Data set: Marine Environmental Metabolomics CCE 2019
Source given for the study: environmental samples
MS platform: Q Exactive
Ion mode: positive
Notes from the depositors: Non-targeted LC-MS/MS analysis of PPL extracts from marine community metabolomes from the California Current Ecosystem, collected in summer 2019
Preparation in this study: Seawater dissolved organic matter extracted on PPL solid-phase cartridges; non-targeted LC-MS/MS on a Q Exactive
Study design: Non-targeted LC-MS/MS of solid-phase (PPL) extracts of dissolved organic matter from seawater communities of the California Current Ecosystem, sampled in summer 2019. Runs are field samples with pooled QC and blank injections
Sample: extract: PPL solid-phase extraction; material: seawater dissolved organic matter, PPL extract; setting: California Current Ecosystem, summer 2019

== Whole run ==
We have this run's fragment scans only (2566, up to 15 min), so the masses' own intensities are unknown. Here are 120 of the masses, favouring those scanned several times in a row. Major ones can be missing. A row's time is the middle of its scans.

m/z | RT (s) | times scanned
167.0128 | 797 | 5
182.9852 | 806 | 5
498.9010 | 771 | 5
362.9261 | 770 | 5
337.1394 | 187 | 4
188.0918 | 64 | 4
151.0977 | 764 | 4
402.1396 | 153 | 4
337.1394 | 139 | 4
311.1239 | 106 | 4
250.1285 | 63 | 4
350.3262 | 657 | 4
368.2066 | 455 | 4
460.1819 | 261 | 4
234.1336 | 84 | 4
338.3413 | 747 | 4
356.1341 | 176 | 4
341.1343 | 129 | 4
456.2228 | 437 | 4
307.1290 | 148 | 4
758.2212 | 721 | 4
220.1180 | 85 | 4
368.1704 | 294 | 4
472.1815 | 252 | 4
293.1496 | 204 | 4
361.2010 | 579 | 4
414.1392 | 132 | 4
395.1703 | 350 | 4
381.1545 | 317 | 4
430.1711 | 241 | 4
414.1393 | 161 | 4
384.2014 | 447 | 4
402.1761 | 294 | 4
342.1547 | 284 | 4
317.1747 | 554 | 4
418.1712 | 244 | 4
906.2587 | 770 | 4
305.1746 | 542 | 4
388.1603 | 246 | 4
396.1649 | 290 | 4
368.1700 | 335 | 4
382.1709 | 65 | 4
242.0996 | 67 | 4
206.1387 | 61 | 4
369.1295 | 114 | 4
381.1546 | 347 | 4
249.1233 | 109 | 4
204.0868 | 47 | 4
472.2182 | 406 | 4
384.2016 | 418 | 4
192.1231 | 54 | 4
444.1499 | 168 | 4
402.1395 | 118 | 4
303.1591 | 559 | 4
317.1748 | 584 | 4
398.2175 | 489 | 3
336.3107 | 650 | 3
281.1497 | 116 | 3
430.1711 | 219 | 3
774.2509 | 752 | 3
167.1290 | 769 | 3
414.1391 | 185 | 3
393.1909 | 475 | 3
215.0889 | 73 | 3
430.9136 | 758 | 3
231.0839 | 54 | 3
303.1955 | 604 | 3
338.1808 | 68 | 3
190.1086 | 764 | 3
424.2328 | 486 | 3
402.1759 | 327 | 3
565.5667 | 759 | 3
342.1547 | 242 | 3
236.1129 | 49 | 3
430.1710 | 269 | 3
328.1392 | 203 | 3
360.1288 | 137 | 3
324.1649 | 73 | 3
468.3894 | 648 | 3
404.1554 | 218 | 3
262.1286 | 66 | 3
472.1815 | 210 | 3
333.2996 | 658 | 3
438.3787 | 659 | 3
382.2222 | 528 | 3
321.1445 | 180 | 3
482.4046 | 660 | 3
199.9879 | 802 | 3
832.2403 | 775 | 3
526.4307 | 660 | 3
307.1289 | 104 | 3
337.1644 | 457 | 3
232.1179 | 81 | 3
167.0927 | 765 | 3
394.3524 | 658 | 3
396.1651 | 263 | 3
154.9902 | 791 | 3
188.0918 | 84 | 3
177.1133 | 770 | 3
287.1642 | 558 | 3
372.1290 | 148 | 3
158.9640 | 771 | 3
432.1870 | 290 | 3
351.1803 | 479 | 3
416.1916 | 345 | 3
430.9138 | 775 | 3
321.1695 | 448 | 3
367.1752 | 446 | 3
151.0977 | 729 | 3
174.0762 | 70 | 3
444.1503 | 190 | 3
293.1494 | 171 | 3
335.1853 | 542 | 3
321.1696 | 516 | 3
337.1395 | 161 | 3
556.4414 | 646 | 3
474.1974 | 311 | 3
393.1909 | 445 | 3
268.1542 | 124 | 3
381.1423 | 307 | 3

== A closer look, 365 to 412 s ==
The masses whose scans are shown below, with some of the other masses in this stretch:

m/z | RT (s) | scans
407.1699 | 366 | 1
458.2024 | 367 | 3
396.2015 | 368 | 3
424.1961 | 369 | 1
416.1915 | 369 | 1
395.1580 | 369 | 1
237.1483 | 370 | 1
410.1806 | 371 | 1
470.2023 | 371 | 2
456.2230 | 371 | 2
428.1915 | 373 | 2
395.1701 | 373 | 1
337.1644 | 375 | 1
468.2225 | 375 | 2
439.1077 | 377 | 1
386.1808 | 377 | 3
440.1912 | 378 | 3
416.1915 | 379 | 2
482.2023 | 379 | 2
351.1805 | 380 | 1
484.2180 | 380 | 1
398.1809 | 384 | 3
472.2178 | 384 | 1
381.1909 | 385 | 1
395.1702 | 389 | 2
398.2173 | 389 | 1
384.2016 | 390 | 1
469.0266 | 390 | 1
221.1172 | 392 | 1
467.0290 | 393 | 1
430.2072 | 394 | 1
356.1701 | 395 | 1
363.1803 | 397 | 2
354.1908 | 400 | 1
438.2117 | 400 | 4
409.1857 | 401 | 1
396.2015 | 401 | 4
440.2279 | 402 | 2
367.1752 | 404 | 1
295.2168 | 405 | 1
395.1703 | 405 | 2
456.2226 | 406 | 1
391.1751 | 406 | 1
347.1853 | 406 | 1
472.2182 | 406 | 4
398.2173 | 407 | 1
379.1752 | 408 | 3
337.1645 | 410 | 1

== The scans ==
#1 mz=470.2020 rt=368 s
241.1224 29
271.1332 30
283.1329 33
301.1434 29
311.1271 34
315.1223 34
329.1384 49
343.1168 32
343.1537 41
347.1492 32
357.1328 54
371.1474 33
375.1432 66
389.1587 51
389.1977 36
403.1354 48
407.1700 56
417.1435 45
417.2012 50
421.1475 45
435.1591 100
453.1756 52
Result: Ion formula C22H32NO10+; adduct and structure open.

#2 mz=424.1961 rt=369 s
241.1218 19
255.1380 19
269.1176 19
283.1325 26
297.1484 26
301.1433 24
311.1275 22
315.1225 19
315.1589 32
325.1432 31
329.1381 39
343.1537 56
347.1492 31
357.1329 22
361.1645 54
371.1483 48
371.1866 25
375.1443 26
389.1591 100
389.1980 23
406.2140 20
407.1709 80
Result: C21H30NO8+; most likely C21H26O8 as [M+NH4]+. No structure assigned.

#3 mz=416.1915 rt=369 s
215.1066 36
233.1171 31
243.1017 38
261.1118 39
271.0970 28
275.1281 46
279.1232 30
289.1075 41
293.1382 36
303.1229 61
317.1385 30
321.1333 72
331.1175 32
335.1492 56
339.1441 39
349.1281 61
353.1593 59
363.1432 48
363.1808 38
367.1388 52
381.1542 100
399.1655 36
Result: C19H30NO9+; most likely C19H26O9 as [M+NH4]+. No structure assigned. Confidence 0.96.
Assigned peaks:
215.1066 = C14H15O2+
233.1171 = C14H17O3+
271.0970 = C16H15O4+
275.1281 = C16H19O4+
279.1232 = C15H19O5+
289.1075 = C16H17O5+
293.1382 = C16H21O5+
303.1229 = C17H19O5+
317.1385 = C18H21O5+
321.1333 = C17H21O6+
331.1175 = C18H19O6+
335.1492 = C18H23O6+
339.1441 = C17H23O7+ (C2H7NO2 lost)
349.1281 = C18H21O7+
367.1388 = C18H23O8+
399.1655 = C19H27O9+ (NH3 lost)

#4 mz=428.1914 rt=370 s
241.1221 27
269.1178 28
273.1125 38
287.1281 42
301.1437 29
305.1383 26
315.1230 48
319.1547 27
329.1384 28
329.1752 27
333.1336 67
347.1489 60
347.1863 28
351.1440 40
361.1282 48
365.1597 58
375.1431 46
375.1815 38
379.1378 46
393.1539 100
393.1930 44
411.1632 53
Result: C20H30NO9+; most likely C20H26O9 as [M+NH4]+. No structure assigned. Confidence 0.97.
Assigned peaks:
269.1178 = C17H17O3+
287.1281 = C17H19O4+
301.1437 = C18H21O4+
305.1383 = C17H21O5+
315.1230 = C18H19O5+
319.1547 = C18H23O5+
329.1384 = C19H21O5+
333.1336 = C18H21O6+
347.1489 = C19H23O6+
351.1440 = C18H23O7+ (C2H7NO2 lost)
361.1282 = C19H21O7+
365.1597 = C19H25O7+ (CH5NO2 lost)

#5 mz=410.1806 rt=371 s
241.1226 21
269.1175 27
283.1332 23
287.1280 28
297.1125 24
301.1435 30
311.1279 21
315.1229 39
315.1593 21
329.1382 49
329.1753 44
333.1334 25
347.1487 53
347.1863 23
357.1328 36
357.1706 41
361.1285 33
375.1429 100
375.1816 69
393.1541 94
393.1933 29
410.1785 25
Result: C20H28NO8+; most likely C20H24O8 as [M+NH4]+. No structure assigned.

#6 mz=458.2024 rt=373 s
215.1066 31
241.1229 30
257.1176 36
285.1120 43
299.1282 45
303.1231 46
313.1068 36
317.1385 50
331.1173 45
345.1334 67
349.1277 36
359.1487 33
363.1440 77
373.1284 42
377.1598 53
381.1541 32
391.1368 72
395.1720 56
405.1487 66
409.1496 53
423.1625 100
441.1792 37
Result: C21H32NO10+; most likely C21H28O10 as [M+NH4]+. No structure assigned. Confidence 0.95.
Assigned peaks:
215.1066 = C14H15O2+
241.1229 = C16H17O2+
299.1282 = C18H19O4+
317.1385 = C18H21O5+
345.1334 = C19H21O6+
363.1440 = C19H23O7+
373.1284 = C20H21O7+
377.1598 = C20H25O7+
395.1720 = C20H27O8+ (CH5NO2 lost)
409.1496 = C20H25O9+

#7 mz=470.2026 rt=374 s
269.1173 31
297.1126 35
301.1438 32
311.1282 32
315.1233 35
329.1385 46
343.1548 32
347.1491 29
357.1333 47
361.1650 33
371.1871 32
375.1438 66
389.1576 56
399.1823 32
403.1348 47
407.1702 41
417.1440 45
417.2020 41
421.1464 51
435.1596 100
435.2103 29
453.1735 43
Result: C22H32NO10+; most likely C22H28O10 as [M+NH4]+. No structure assigned. Confidence 0.92.
Assigned peaks:
301.1438 = C18H21O4+
311.1282 = C19H19O4+
329.1385 = C19H21O5+
343.1548 = C20H23O5+
347.1491 = C19H23O6+
357.1333 = C20H21O6+
361.1650 = C20H25O6+
375.1438 = C20H23O7+
407.1702 = C21H27O8+ (CH5NO2 lost)

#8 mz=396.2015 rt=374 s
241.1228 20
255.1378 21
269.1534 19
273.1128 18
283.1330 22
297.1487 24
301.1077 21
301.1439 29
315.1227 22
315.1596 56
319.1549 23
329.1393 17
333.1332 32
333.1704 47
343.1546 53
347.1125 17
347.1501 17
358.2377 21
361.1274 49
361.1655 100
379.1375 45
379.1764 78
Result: Neutral losses: NH3 to 379.1764, H2O + NH3 to 361.1655. Tentative formulas, best first: C20H30NO7+ 0.81. Top candidate: [M+NH4]+ of C20H26O7. Under C20H30NO7+: fragment formulas: 379.1764 C20H27O7+, 361.1655 C20H25O6+, 347.1501 C19H23O6+, 343.1546 C20H23O5+, 333.1704 C19H25O5+, 333.1332 C18H21O6+, 329.1393 C19H21O5+, 319.1549 C18H23O5+, 315.1596 C19H23O4+, 315.1227 C18H19O5+, 301.1439 C18H21O4+, 301.1077 C17H17O5+, 297.1487 C19H21O3+, 283.1330 C18H19O3+, 269.1534 C18H21O2+, 255.1378 C17H19O2+.

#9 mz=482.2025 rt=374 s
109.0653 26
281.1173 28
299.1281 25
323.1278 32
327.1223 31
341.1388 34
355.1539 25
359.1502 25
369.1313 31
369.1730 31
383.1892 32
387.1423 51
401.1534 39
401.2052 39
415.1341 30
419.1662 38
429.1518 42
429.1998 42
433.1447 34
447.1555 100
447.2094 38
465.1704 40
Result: Ion formula C23H32NO10+; adduct and structure open.

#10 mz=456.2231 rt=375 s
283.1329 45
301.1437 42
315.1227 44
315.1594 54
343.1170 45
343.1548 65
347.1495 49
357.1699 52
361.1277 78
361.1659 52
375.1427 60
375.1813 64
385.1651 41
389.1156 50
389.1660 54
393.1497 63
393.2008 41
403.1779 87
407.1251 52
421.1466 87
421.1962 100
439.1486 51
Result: Ion formula C22H34NO9+; adduct and structure open. A better scan would help confirm this.

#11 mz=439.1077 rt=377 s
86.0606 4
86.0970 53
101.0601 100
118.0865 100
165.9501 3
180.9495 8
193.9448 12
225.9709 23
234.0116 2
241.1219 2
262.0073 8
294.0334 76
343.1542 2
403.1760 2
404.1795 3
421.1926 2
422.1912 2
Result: By mass alone: 118.0865 C5H12NO2+, 101.0601 C5H9O2+, 86.0970 C5H12N+.

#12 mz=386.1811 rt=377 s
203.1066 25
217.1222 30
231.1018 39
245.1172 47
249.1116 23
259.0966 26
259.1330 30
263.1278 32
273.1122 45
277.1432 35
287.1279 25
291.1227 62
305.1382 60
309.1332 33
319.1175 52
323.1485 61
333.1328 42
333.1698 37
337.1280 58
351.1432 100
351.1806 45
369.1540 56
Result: C18H28NO8+; most likely C18H24O8 as [M+NH4]+. No structure assigned.

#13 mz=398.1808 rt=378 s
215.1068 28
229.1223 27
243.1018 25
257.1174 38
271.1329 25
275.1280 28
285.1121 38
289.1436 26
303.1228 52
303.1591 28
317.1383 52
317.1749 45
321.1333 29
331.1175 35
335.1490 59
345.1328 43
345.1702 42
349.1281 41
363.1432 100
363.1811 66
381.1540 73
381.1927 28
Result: C19H28NO8+; most likely C19H24O8 as [M+NH4]+. No structure assigned. Confidence 0.98.
Assigned peaks:
215.1068 = C14H15O2+
229.1223 = C15H17O2+
257.1174 = C16H17O3+
271.1329 = C17H19O3+
275.1280 = C16H19O4+
285.1121 = C17H17O4+
289.1436 = C17H21O4+
303.1228 = C17H19O5+
303.1591 = C18H23O4+ (CH5NO4 lost)
317.1383 = C18H21O5+
321.1333 = C17H21O6+ (C2H7NO2 lost)
331.1175 = C18H19O6+
335.1490 = C18H23O6+ (CH5NO2 lost)
349.1281 = C18H21O7+

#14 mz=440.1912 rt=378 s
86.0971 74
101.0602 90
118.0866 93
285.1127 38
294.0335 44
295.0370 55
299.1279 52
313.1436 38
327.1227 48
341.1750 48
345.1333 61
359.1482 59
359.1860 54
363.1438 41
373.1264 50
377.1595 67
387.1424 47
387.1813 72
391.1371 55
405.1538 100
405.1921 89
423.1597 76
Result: Ion formula C21H30NO9+; adduct and structure open. Confidence 0.97.
Assigned peaks:
101.0602 = C5H9O2+
299.1279 = C18H19O4+
313.1436 = C19H21O4+
327.1227 = C19H19O5+
345.1333 = C19H21O6+
363.1438 = C19H23O7+ (C2H7NO2 lost)
377.1595 = C20H25O7+ (CH5NO2 lost)

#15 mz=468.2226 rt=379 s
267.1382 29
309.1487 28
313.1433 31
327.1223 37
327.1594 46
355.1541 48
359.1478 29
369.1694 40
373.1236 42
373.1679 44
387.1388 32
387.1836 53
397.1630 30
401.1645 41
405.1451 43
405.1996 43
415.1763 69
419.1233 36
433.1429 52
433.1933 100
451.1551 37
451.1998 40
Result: Ion formula C23H34NO9+; adduct and structure open.

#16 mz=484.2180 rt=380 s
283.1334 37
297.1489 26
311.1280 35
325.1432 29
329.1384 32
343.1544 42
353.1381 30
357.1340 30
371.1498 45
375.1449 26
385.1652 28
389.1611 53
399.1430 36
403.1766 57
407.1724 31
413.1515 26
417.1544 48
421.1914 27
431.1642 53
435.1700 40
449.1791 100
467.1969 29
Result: Ion formula C23H34NO10+; adduct and structure open. Confidence 1.00.
Assigned peaks:
343.1544 = C20H23O5+
357.1340 = C20H21O6+
371.1498 = C21H23O6+
375.1449 = C20H23O7+
385.1652 = C22H25O6+
389.1611 = C21H25O7+
403.1766 = C22H27O7+
407.1724 = C21H27O8+ (C2H7NO2 lost)
417.1544 = C22H25O8+

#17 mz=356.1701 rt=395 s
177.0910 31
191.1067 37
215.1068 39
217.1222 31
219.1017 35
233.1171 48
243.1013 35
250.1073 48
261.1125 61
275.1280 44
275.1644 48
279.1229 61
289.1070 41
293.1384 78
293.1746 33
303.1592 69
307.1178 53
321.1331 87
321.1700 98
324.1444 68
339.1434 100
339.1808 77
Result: Ion formula C17H26NO7+; adduct and structure open. Confidence 1.00.
Assigned peaks:
177.0910 = C11H13O2+
191.1067 = C12H15O2+
215.1068 = C14H15O2+
217.1222 = C14H17O2+
219.1017 = C13H15O3+
233.1171 = C14H17O3+
243.1013 = C15H15O3+
250.1073 = C13H16NO4+
261.1125 = C15H17O4+
275.1280 = C16H19O4+
279.1229 = C15H19O5+ (C2H7NO2 lost)
289.1070 = C16H17O5+
293.1384 = C16H21O5+ (CH5NO2 lost)
307.1178 = C16H19O6+
324.1444 = C16H22NO6+ (CH4O lost)

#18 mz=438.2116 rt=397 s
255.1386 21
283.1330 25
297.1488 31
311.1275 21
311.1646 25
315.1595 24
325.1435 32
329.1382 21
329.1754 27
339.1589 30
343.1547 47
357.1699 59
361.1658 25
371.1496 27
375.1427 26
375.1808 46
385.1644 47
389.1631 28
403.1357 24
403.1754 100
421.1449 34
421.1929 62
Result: C22H32NO8+; most likely C22H28O8 as [M+NH4]+. No structure assigned. Confidence 0.95.
Assigned peaks:
255.1386 = C17H19O2+
297.1488 = C19H21O3+
311.1646 = C20H23O3+
315.1595 = C19H23O4+
325.1435 = C20H21O4+
329.1754 = C20H25O4+
343.1547 = C20H23O5+
357.1699 = C21H25O5+
361.1658 = C20H25O6+ (C2H7NO2 lost)
371.1496 = C21H23O6+
375.1808 = C21H27O6+ (CH5NO2 lost)
403.1754 = C22H27O7+ (H2O + NH3 lost)

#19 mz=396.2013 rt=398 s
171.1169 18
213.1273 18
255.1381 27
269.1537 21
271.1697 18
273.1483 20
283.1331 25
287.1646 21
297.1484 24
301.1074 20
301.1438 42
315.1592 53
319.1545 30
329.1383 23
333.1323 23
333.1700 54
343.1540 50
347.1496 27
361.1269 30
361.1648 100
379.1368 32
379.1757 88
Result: C20H30NO7+; most likely C20H26O7 as [M+NH4]+. No structure assigned. Confidence 0.97.
Assigned peaks:
171.1169 = C13H15+
213.1273 = C15H17O+
255.1381 = C17H19O2+
269.1537 = C18H21O2+
271.1697 = C18H23O2+
273.1483 = C17H21O3+
283.1331 = C18H19O3+
287.1646 = C18H23O3+
297.1484 = C19H21O3+
301.1074 = C17H17O5+
301.1438 = C18H21O4+
315.1592 = C19H23O4+
319.1545 = C18H23O5+ (C2H7NO2 lost)
329.1383 = C19H21O5+
333.1700 = C19H25O5+ (CH5NO2 lost)
343.1540 = C20H23O5+ (2 H2O + NH3 lost)
347.1496 = C19H23O6+
361.1648 = C20H25O6+ (H2O + NH3 lost)
379.1757 = C20H27O7+ (NH3 lost)

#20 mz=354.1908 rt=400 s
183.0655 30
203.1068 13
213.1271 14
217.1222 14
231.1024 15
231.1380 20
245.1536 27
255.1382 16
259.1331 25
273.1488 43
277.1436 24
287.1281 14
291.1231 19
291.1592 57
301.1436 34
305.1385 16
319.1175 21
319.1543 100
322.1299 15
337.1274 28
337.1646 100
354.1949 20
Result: C18H28NO6+; most likely C18H24O6 as [M+NH4]+. No structure assigned. Confidence 0.98.
Assigned peaks:
183.0655 = C9H11O4+
203.1068 = C13H15O2+
213.1271 = C15H17O+
217.1222 = C14H17O2+
231.1380 = C15H19O2+
245.1536 = C16H21O2+
255.1382 = C17H19O2+
259.1331 = C16H19O3+
273.1488 = C17H21O3+
277.1436 = C16H21O4+ (C2H7NO2 lost)
287.1281 = C17H19O4+
291.1231 = C16H19O5+
291.1592 = C17H23O4+ (CH5NO2 lost)
301.1436 = C18H21O4+ (2 H2O + NH3 lost)
305.1385 = C17H21O5+
319.1543 = C18H23O5+ (H2O + NH3 lost)
337.1646 = C18H25O6+ (NH3 lost)
354.1949 = C18H28NO6+ (precursor)

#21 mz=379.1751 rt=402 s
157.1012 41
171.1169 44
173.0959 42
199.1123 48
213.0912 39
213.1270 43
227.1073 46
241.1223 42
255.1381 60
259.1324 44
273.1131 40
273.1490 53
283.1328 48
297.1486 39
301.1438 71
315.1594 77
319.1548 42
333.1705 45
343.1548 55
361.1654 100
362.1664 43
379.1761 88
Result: Ion formula C20H27O7+; adduct and structure open. Confidence 1.00.
Assigned peaks:
157.1012 = C12H13+
171.1169 = C13H15+
199.1123 = C14H15O+
213.0912 = C14H13O2+
213.1270 = C15H17O+
227.1073 = C15H15O2+
241.1223 = C16H17O2+
255.1381 = C17H19O2+
273.1131 = C16H17O4+
273.1490 = C17H21O3+
283.1328 = C18H19O3+
297.1486 = C19H21O3+
301.1438 = C18H21O4+ (C2H6O3 lost)
315.1594 = C19H23O4+ (CH2O2 + H2O lost)
319.1548 = C18H23O5+ (C2H4O2 lost)
333.1705 = C19H25O5+ (CH2O2 lost)
343.1548 = C20H23O5+ (2 H2O lost)
361.1654 = C20H25O6+ (H2O lost)
379.1761 = C20H27O7+ (precursor)

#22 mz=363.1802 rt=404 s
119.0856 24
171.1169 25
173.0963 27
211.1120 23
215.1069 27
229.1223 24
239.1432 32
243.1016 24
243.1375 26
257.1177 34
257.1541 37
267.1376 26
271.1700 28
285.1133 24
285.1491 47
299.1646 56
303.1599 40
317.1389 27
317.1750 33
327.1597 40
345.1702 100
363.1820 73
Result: Ion formula C20H27O6+; adduct and structure open. Confidence 1.00.
Assigned peaks:
119.0856 = C9H11+
171.1169 = C13H15+
211.1120 = C15H15O+
215.1069 = C14H15O2+
229.1223 = C15H17O2+
239.1432 = C17H19O+
243.1016 = C15H15O3+
257.1177 = C16H17O3+
257.1541 = C17H21O2+
271.1700 = C18H23O2+ (C2H4O4 lost)
285.1133 = C17H17O4+
285.1491 = C18H21O3+ (C2H6O3 lost)
299.1646 = C19H23O3+ (CH2O2 + H2O lost)
303.1599 = C18H23O4+ (C2H4O2 lost)
317.1389 = C18H21O5+ (C2H6O lost)
317.1750 = C19H25O4+ (CH2O2 lost)
327.1597 = C20H23O4+ (2 H2O lost)
345.1702 = C20H25O5+ (H2O lost)
363.1820 = C20H27O6+ (precursor)

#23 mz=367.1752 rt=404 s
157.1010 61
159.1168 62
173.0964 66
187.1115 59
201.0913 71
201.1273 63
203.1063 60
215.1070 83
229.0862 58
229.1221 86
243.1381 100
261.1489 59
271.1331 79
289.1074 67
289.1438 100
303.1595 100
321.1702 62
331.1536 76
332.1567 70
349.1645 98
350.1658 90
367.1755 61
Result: Ion formula C19H27O7+; adduct and structure open. Confidence 1.00.
Assigned peaks:
157.1010 = C12H13+
159.1168 = C12H15+
187.1115 = C13H15O+
201.0913 = C13H13O2+
201.1273 = C14H17O+
203.1063 = C13H15O2+
215.1070 = C14H15O2+
229.1221 = C15H17O2+
243.1381 = C16H19O2+
261.1489 = C16H21O3+
271.1331 = C17H19O3+
289.1074 = C16H17O5+
289.1438 = C17H21O4+ (C2H6O3 lost)
303.1595 = C18H23O4+ (CH2O2 + H2O lost)
321.1702 = C18H25O5+ (CH2O2 lost)
349.1645 = C19H25O6+ (H2O lost)
367.1755 = C19H27O7+ (precursor)

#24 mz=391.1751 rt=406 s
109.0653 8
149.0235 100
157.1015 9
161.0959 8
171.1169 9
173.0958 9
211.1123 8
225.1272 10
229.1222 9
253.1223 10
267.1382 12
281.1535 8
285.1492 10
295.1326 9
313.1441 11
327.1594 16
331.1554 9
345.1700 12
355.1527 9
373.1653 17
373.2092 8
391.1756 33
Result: Ion formula C21H27O7+; adduct and structure open. Confidence 1.00.
Assigned peaks:
109.0653 = C7H9O+
149.0235 = C8H5O3+
157.1015 = C12H13+
161.0959 = C11H13O+
171.1169 = C13H15+
211.1123 = C15H15O+
225.1272 = C16H17O+
229.1222 = C15H17O2+
253.1223 = C17H17O2+
267.1382 = C18H19O2+
281.1535 = C19H21O2+
285.1492 = C18H21O3+
313.1441 = C19H21O4+ (C2H6O3 lost)
327.1594 = C20H23O4+ (CH2O2 + H2O lost)
331.1554 = C19H23O5+ (C2H4O2 lost)
345.1700 = C20H25O5+ (CH2O2 lost)
373.1653 = C21H25O6+ (H2O lost)
391.1756 = C21H27O7+ (precursor)

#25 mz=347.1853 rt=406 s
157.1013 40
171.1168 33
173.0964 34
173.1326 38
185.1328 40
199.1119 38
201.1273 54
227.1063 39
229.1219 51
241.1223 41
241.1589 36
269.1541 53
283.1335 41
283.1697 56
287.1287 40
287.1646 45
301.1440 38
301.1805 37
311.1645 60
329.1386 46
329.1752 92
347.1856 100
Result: Ion formula C20H27O5+; adduct and structure open. Confidence 1.00.
Assigned peaks:
157.1013 = C12H13+
171.1168 = C13H15+
173.1326 = C13H17+
185.1328 = C14H17+
199.1119 = C14H15O+
201.1273 = C14H17O+
227.1063 = C15H15O2+
241.1223 = C16H17O2+
241.1589 = C17H21O+
269.1541 = C18H21O2+ (C2H6O3 lost)
283.1335 = C18H19O3+
283.1697 = C19H23O2+ (CH2O2 + H2O lost)
287.1287 = C17H19O4+ (C3H8O lost)
287.1646 = C18H23O3+ (C2H4O2 lost)
301.1440 = C18H21O4+ (C2H6O lost)
301.1805 = C19H25O3+ (CH2O2 lost)
311.1645 = C20H23O3+ (2 H2O lost)
329.1752 = C20H25O4+ (H2O lost)
347.1856 = C20H27O5+ (precursor)

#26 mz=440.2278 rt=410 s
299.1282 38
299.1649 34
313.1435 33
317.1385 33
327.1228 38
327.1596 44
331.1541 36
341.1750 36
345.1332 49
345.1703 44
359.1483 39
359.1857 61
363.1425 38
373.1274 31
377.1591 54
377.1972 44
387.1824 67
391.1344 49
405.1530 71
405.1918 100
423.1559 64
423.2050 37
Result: C22H34NO8+; most likely C22H30O8 as [M+NH4]+. No structure assigned. Confidence 0.91.
Assigned peaks:
299.1649 = C19H23O3+
313.1435 = C19H21O4+
327.1228 = C19H19O5+
327.1596 = C20H23O4+
331.1541 = C19H23O5+
341.1750 = C21H25O4+
345.1332 = C19H21O6+
345.1703 = C20H25O5+
359.1857 = C21H27O5+
377.1972 = C21H29O6+ (CH5NO2 lost)
387.1824 = C22H27O6+ (2 H2O + NH3 lost)
405.1918 = C22H29O7+ (H2O + NH3 lost)

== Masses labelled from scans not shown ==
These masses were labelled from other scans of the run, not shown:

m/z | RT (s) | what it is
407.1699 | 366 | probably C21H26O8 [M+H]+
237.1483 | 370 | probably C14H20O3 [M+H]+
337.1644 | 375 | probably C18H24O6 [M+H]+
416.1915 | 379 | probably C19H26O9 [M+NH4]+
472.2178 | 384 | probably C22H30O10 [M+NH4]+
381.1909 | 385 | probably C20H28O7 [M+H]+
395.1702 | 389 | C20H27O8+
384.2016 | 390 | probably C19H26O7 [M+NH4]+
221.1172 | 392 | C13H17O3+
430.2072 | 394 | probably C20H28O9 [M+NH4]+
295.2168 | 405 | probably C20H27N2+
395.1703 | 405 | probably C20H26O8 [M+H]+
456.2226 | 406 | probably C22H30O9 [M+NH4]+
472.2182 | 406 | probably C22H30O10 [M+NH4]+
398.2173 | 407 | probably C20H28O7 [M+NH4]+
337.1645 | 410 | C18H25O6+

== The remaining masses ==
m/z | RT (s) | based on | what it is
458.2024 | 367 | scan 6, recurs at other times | probably C21H28O10 [M+NH4]+ (perhaps background, or a peak's tail)
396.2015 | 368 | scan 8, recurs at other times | no label (perhaps background, or a peak's tail)
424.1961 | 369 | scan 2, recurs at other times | probably C21H26O8 [M+NH4]+ (perhaps background, or a peak's tail)
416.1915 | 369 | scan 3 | probably C19H26O9 [M+NH4]+
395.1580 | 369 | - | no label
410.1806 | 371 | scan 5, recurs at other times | probably C20H24O8 [M+NH4]+ (perhaps background, or a peak's tail)
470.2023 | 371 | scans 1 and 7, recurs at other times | probably C22H28O10 [M+NH4]+ (perhaps background, or a peak's tail)
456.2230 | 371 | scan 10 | probably C22H34NO9+
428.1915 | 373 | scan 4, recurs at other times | probably C20H26O9 [M+NH4]+ (perhaps background, or a peak's tail)
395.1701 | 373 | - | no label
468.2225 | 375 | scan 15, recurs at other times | probably C23H34NO9+ (perhaps background, or a peak's tail)
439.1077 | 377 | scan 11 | no label
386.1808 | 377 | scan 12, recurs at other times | probably C18H24O8 [M+NH4]+ (perhaps background, or a peak's tail)
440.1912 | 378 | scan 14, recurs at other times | C21H30NO9+ (perhaps background, or a peak's tail)
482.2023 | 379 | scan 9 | probably C23H32NO10+
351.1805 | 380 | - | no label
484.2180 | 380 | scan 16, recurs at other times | C23H34NO10+ (perhaps background, or a peak's tail)
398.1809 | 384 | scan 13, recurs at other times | probably C19H24O8 [M+NH4]+ (perhaps background, or a peak's tail)
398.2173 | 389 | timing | probably [M+NH4]+ of the molecule that gives 381.1909 (C20H28O7)
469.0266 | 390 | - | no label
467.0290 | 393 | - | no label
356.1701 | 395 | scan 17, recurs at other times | C17H26NO7+ (perhaps background, or a peak's tail)
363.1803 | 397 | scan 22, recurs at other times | C20H27O6+ (perhaps background, or a peak's tail)
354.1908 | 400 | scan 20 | probably C18H24O6 [M+NH4]+
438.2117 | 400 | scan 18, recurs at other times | probably C22H28O8 [M+NH4]+ (perhaps background, or a peak's tail)
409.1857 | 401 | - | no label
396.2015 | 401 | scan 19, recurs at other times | probably C20H26O7 [M+NH4]+ (perhaps background, or a peak's tail)
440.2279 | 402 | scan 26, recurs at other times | probably C22H30O8 [M+NH4]+ (perhaps background, or a peak's tail)
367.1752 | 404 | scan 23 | C19H27O7+
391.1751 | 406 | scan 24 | C21H27O7+
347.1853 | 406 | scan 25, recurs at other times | C20H27O5+ (perhaps background, or a peak's tail)
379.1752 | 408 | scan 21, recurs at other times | C20H27O7+ (perhaps background, or a peak's tail)

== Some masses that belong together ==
- At 385 s, 2 masses probably come from one molecule, C20H28O7: 381.1909 [M+H]+ and 398.2173 [M+NH4]+.